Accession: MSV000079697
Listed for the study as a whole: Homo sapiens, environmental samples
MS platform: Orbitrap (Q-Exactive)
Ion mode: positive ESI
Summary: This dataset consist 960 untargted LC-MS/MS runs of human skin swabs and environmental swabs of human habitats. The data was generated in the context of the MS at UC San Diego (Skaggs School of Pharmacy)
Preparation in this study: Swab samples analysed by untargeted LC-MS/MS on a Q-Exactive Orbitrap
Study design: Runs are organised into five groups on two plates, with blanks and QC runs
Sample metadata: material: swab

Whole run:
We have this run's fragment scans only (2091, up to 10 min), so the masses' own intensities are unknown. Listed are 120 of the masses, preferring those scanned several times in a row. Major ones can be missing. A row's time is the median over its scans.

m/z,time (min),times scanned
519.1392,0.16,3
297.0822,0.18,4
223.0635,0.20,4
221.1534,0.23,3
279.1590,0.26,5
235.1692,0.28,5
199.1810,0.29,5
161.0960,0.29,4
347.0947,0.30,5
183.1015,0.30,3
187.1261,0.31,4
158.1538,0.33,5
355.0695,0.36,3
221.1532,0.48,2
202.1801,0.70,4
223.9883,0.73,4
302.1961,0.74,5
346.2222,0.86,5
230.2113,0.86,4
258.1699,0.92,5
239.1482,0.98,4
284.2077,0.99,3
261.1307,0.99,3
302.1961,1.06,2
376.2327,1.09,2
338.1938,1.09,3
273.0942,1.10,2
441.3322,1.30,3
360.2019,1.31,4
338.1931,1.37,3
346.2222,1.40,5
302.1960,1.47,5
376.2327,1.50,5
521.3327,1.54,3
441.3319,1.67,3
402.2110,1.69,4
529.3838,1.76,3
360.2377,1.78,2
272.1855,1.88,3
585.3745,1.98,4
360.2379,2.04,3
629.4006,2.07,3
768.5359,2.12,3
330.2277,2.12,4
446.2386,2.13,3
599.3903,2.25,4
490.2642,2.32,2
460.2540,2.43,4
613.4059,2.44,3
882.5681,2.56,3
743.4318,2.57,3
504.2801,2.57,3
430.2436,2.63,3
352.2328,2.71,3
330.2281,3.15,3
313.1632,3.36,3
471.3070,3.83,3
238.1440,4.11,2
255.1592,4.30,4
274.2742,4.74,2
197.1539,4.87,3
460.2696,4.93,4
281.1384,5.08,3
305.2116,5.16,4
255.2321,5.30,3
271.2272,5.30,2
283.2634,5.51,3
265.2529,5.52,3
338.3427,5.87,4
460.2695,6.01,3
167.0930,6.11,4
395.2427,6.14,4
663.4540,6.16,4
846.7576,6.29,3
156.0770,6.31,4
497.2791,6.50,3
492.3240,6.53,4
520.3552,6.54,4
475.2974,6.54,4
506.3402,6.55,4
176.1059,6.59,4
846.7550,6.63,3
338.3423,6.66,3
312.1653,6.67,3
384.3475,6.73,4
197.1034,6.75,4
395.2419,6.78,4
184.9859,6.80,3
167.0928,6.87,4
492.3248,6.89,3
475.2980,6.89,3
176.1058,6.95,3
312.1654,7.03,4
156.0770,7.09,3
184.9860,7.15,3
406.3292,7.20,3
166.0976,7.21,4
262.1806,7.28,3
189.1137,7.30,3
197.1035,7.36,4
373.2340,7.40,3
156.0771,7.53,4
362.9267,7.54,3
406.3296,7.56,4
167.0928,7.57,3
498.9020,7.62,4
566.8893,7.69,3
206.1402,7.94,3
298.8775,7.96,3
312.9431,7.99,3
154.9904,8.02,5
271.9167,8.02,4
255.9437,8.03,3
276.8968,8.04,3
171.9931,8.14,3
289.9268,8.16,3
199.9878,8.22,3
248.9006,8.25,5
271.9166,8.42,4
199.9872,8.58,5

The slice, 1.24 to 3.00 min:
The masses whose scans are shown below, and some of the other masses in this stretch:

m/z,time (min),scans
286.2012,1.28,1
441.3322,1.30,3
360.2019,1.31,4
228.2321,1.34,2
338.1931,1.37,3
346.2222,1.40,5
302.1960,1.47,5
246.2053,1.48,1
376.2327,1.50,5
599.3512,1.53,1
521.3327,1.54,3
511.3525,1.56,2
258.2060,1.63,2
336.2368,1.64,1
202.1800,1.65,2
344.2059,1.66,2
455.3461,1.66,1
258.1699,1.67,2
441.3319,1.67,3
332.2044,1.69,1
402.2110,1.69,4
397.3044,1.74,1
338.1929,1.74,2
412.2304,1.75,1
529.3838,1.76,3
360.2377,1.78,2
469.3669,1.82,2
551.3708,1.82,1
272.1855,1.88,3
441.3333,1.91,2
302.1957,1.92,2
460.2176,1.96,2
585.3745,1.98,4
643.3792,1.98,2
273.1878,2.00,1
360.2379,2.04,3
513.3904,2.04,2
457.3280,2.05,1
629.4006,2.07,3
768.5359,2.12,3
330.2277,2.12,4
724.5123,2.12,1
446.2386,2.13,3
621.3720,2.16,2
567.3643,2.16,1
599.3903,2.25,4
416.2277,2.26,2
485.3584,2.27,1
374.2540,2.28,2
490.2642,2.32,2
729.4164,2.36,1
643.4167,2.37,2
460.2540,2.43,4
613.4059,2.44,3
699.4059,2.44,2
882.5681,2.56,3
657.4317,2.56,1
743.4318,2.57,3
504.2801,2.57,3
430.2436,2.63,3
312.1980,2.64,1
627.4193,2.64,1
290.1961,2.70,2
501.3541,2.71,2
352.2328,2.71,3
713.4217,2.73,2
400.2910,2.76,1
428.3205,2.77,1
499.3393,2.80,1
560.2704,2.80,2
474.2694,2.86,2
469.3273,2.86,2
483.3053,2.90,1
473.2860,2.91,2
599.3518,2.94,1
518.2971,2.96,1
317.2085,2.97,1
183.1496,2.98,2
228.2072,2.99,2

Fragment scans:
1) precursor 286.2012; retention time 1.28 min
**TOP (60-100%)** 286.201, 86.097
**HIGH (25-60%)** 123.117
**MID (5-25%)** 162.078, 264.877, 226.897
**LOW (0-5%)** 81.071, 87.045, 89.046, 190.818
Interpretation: Tentative composition C15H28NO4+.
Fragment ions:
m/z 286.201 precursor
m/z 86.097 C5H12N+
m/z 81.071 C6H9+

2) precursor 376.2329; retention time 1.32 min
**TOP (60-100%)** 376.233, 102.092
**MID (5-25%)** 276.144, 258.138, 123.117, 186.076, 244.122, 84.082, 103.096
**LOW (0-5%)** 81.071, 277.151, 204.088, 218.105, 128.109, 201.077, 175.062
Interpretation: Tentative formulas, best first: C18H34NO7+, score 0.60. If C18H34NO7+: assigned ions: 276.144 C12H22NO6+, 186.076 C8H12NO4+, 81.071 C6H9+.

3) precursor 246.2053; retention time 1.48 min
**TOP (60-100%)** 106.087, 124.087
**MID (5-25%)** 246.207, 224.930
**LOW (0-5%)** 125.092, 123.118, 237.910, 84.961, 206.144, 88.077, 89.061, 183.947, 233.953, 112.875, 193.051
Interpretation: Fragments with one fitting formula: 106.087 C4H12NO2+.

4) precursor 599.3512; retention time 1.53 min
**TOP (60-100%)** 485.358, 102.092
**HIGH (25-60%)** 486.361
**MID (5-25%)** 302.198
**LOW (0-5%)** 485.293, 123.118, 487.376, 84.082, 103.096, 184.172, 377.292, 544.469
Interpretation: Fragments with one fitting formula: 102.092 C5H12NO+. Tentative formulas, best first: C34H51N2O5S+, score 0.11.

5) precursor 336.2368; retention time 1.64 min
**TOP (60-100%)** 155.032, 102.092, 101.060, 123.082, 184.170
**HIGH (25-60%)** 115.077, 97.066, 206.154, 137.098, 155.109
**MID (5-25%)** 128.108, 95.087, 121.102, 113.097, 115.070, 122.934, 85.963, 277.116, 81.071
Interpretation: Ion formula C16H34NO6+; adduct and structure open. This scan alone may not settle the call. Some main peaks are unassigned, so the spectrum may be mixed.

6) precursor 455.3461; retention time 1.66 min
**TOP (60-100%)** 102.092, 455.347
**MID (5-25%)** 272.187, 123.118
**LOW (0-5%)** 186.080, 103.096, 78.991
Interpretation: Fragments with one fitting formula: 102.092 C5H12NO+. Tentative formulas, best first: C25H47N2O5+, score 0.12.

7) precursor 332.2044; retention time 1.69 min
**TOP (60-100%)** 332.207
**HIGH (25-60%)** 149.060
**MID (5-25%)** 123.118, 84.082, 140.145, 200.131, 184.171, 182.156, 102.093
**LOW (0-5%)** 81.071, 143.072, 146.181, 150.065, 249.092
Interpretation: Fragments with one fitting formula: 81.071 C6H9+.

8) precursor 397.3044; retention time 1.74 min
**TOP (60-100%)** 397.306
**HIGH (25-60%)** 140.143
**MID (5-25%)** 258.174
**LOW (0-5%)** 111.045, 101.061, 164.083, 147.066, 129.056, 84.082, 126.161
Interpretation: Likely formula C22H40N2O4 ([M+H]+, ion C22H41N2O4+). This scan alone may not settle the call.
Fragment ions:
m/z 397.306 precursor
m/z 147.066 C6H11O4+
m/z 140.143 C9H18N+
m/z 129.056 C6H9O3+
m/z 111.045 C6H7O2+
m/z 101.061 C5H9O2+
m/z 84.082 C5H10N+

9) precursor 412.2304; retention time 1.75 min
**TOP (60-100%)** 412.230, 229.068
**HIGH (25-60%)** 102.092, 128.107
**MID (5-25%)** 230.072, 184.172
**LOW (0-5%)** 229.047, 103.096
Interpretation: Likely formula C19H35NO7 ([M+Na]+, ion C19H35NNaO7+). This ion alone may not settle the call.
Fragment ions:
m/z 412.230 precursor
m/z 229.068 C8H14NaO6+ (C11H21NO lost)
m/z 128.107 C7H14NO+
m/z 102.092 C5H12NO+

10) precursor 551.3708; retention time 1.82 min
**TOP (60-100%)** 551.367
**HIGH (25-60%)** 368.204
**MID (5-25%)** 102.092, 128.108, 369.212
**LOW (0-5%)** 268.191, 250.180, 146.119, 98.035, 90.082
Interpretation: Fragments with one fitting formula: 146.119 C7H16NO2+, 102.092 C5H12NO+.

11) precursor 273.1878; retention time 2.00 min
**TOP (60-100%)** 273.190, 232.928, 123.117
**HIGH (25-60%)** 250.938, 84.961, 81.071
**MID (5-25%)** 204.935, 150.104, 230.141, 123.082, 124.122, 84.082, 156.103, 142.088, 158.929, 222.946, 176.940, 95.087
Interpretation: Unassigned.

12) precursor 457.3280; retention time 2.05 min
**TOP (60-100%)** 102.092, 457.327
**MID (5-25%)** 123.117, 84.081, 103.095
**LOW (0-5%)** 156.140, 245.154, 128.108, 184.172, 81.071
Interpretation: Tentative composition C24H45N2O6+.
Chance of each structure for C24H44N2O6 [M+H]+:
bis[1-(2-hydroxyethyl)-2,2,6,6-tetramethylpiperidin-4-yl], CC1(C)CC(OC(=O)C(=O)OC2CC(C)(C)N(CCO)C(C)(C)C2)CC(C)(C)N1CCO (0.42)
none of these (0.58)
Fragment ions:
m/z 457.327 precursor
m/z 245.154 C16H21O2+
m/z 102.092 C5H12NO+
m/z 84.081 C5H10N+

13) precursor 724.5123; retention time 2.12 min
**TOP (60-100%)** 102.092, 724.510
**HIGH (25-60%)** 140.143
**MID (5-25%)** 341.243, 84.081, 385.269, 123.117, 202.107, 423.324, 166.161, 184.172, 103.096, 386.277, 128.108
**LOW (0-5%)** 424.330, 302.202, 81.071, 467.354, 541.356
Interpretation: Fragments with one fitting formula: 140.143 C9H18N+, 128.108 C7H14NO+, 102.092 C5H12NO+, 84.081 C5H10N+. Possible markers: 84.081 (lysine or pipecolate immonium).

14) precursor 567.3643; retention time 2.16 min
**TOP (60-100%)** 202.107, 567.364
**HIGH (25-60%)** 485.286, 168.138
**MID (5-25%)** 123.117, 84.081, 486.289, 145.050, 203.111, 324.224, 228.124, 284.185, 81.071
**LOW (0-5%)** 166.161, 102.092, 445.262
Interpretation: Likely formula C30H50N2O8 ([M+H]+, ion C30H51N2O8+).
Fragment ions:
m/z 567.364 precursor
m/z 485.286 C24H41N2O8+ (C6H10 lost)
m/z 284.185 C15H26NO4+
m/z 228.124 C11H18NO4+
m/z 202.107 C9H16NO4+
m/z 168.138 C10H18NO+
m/z 145.050 C6H9O4+
m/z 84.081 C5H10N+

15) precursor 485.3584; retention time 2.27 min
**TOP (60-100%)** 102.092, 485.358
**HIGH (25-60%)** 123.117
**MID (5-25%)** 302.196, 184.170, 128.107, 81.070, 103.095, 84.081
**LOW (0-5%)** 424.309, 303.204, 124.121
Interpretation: Likely CC1(C)CC(OC(=O)CCC(=O)OC2CC(C)(C)N(CCO)C(C)(C)C2)CC(C)(C)N1CCO (C26H48N2O6, [M+H]+). Likely class: Piperidines.
Chance of each structure for C26H48N2O6 [M+H]+:
CC1(C)CC(OC(=O)CCC(=O)OC2CC(C)(C)N(CCO)C(C)(C)C2)CC(C)(C)N1CCO (0.72)
CCON1C(C)(C)CC(OC(=O)CCC(=O)OC2CC(C)(C)N(OCC)C(C)(C)C2)CC1(C)C (0.04)
none of these (0.24)
Fragment ions:
m/z 485.358 precursor
m/z 424.309 C24H42NO5+ (C2H7NO lost)
m/z 184.170 C11H22NO+ (piece *C1CC(C)(C)N(CCO)C(C)(C)C1)
m/z 128.107 C7H14NO+
m/z 102.092 C5H12NO+
m/z 84.081 C5H10N+ tetrahydropyridinium (piperidine type)
m/z 81.070 C6H9+

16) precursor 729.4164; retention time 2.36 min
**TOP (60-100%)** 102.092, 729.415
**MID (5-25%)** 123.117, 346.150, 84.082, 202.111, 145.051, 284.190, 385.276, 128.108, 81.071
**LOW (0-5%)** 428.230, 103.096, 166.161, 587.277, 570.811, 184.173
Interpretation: Fragments with one fitting formula: 145.051 C7H5N4+, 102.092 C5H12NO+, 84.082 C5H10N+.

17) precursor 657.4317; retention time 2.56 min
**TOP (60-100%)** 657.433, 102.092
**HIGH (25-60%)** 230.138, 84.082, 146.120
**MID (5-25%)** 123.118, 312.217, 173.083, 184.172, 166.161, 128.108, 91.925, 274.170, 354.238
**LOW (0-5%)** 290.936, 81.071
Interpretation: Fragments with one fitting formula: 102.092 C5H12NO+, 84.082 C5H10N+, 81.071 C6H9+. Possible markers: 84.082 (lysine or pipecolate immonium).

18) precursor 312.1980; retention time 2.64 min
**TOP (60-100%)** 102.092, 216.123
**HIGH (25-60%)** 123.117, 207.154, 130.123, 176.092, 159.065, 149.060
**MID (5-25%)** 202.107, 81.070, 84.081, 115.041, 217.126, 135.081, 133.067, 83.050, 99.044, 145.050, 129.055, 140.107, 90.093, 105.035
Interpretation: Fragments with one fitting formula: 102.092 C5H12NO+, 99.044 C5H7O2+, 84.081 C5H10N+, 83.050 C5H7O+, 81.070 C6H9+.

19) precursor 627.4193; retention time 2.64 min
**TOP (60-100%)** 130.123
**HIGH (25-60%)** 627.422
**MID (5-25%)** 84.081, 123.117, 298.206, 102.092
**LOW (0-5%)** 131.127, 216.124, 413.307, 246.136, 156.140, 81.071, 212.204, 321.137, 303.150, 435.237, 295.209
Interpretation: Tentative composition C33H59N2O9+.
Fragment ions:
m/z 627.422 precursor
m/z 298.206 C19H26N2O+•
m/z 216.124 C10H18NO4+
m/z 130.123 C7H16NO+
m/z 102.092 C5H12NO+
m/z 84.081 C5H10N+

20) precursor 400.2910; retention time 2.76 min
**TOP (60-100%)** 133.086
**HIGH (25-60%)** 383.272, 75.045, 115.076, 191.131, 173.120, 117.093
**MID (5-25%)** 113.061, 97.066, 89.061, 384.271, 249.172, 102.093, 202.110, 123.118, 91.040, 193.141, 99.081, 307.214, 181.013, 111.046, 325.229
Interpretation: Ion formula C18H42NO8+; adduct and structure open. This scan alone may not settle the call.
Fragment ions:
m/z 191.131 C12H17NO+•
m/z 173.120 C12H15N+•
m/z 133.086 C6H13O3+
m/z 115.076 C6H11O2+
m/z 113.061 C6H9O2+
m/z 99.081 C6H11O+
m/z 91.040 C3H7O3+
m/z 89.061 C4H9O2+
m/z 75.045 C3H7O2+

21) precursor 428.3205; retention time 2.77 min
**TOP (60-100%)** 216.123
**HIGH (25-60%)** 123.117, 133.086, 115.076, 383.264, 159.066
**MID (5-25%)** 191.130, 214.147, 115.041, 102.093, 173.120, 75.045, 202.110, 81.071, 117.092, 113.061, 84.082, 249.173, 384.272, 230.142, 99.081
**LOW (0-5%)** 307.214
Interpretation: Neutral losses: C2H7N to 383.264. Fragments with one fitting formula: 115.076 C6H11O2+, 99.081 C6H11O+, 84.082 C5H10N+.

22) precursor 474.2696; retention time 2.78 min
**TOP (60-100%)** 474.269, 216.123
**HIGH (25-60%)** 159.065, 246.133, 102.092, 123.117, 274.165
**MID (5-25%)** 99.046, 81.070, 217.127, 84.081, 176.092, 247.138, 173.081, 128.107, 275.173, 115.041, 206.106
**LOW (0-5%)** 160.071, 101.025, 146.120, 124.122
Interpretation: Likely formula C23H39NO9 ([M+H]+, ion C23H40NO9+). This scan alone may not settle the call.
Chance of each structure for C23H39NO9 [M+H]+:
COC(=O)CCC(=O)OCCOCCN1C(C)(C)CC(OC(=O)CCC(=O)OC)CC1(C)C (in silico) (0.16)
none of these (0.84)
Fragment ions:
m/z 474.269 precursor
m/z 274.165 C13H24NO5+
m/z 246.133 C11H20NO5+
m/z 216.123 C10H18NO4+
m/z 176.092 C7H14NO4+
m/z 173.081 C8H13O4+
m/z 159.065 C7H11O4+
m/z 128.107 C7H14NO+
m/z 102.092 C5H12NO+
m/z 84.081 C5H10N+
m/z 81.070 C6H9+

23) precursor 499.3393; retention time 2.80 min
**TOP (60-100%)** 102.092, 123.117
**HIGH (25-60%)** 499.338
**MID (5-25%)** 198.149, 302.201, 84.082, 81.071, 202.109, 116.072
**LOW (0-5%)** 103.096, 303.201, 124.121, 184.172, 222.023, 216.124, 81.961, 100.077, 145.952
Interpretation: Fragments with one fitting formula: 102.092 C5H12NO+, 81.071 C6H9+.

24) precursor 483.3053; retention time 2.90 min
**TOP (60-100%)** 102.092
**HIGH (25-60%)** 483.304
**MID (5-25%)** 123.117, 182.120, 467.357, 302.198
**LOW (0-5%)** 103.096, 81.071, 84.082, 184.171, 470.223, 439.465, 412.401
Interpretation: Fragments with one fitting formula: 102.092 C5H12NO+.

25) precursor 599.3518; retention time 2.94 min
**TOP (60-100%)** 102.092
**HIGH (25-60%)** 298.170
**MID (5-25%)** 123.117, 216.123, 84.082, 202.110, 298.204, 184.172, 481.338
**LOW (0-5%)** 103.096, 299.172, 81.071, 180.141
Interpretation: Fragments with one fitting formula: 102.092 C5H12NO+.

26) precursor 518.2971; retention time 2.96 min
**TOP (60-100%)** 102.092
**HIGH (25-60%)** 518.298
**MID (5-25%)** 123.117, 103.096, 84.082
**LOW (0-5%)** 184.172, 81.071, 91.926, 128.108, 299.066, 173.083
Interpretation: Fragments with one fitting formula: 102.092 C5H12NO+.

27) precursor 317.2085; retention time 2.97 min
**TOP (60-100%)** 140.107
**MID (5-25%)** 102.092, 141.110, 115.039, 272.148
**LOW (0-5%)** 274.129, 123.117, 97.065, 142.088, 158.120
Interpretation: Fragments with one fitting formula: 115.039 C5H7O3+, 102.092 C5H12NO+. Tentative formulas, best first: C15H29N2O5+, score 0.17.

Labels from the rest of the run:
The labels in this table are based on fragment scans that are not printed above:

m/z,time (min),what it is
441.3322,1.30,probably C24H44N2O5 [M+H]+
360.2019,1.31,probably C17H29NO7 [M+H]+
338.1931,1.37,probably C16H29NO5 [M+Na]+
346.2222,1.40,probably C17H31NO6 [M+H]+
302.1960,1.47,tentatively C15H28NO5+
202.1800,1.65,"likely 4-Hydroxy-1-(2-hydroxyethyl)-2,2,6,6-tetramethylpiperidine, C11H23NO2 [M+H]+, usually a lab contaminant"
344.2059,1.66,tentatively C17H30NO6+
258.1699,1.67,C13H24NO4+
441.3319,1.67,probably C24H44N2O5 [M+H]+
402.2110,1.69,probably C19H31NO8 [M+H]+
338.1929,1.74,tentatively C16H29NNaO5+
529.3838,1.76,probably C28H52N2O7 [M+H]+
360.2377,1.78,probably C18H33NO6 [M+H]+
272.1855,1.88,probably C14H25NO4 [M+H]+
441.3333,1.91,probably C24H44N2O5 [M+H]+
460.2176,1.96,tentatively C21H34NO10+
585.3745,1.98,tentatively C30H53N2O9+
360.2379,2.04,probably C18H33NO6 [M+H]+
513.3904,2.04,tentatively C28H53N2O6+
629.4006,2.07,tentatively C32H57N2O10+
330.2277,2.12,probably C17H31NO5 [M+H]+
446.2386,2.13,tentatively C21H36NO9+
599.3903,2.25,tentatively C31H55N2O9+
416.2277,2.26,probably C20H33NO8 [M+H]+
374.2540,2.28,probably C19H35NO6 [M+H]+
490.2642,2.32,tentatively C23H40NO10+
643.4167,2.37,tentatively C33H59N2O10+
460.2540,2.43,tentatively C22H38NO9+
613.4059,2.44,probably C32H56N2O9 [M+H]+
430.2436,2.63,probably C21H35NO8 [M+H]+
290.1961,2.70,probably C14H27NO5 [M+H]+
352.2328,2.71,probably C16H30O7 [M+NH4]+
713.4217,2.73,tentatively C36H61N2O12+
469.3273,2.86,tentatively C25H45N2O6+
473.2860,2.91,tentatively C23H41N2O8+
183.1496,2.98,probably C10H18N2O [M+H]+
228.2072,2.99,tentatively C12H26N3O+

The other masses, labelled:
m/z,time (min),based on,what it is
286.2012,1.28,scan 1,tentatively C15H28NO4+
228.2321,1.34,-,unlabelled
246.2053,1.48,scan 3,unlabelled
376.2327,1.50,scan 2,unlabelled
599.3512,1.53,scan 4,unlabelled
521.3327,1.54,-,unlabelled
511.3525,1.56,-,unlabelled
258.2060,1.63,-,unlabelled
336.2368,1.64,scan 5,probably C16H34NO6+ (the spectrum may be mixed)
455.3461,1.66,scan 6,unlabelled
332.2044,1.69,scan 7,unlabelled
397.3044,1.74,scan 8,probably C22H40N2O4 [M+H]+
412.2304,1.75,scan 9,probably C19H35NO7 [M+Na]+
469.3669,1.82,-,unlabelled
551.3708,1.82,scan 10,unlabelled
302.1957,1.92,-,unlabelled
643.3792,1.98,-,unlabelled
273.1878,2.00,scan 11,unlabelled
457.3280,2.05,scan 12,tentatively C24H45N2O6+
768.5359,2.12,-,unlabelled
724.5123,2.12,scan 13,unlabelled
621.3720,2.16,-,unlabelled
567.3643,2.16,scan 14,probably C30H50N2O8 [M+H]+
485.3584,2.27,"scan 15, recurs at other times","likely CC1(C)CC(OC(=O)CCC(=O)OC2CC(C)(C)N(CCO)C(C)(C)C2)CC(C)(C)N1CCO, C26H48N2O6 [M+H]+, usually a lab contaminant (perhaps background, or a peak's tail)"
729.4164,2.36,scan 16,unlabelled
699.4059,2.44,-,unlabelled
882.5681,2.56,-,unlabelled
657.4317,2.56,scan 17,unlabelled
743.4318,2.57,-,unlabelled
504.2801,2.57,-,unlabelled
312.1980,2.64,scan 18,unlabelled
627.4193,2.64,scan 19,tentatively C33H59N2O9+
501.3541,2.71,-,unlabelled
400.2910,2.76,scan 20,probably C18H42NO8+
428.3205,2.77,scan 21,unlabelled
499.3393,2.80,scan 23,unlabelled
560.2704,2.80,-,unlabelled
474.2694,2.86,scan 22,probably C23H39NO9 [M+H]+
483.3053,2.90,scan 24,unlabelled
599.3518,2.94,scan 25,unlabelled
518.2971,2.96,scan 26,unlabelled
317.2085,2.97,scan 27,unlabelled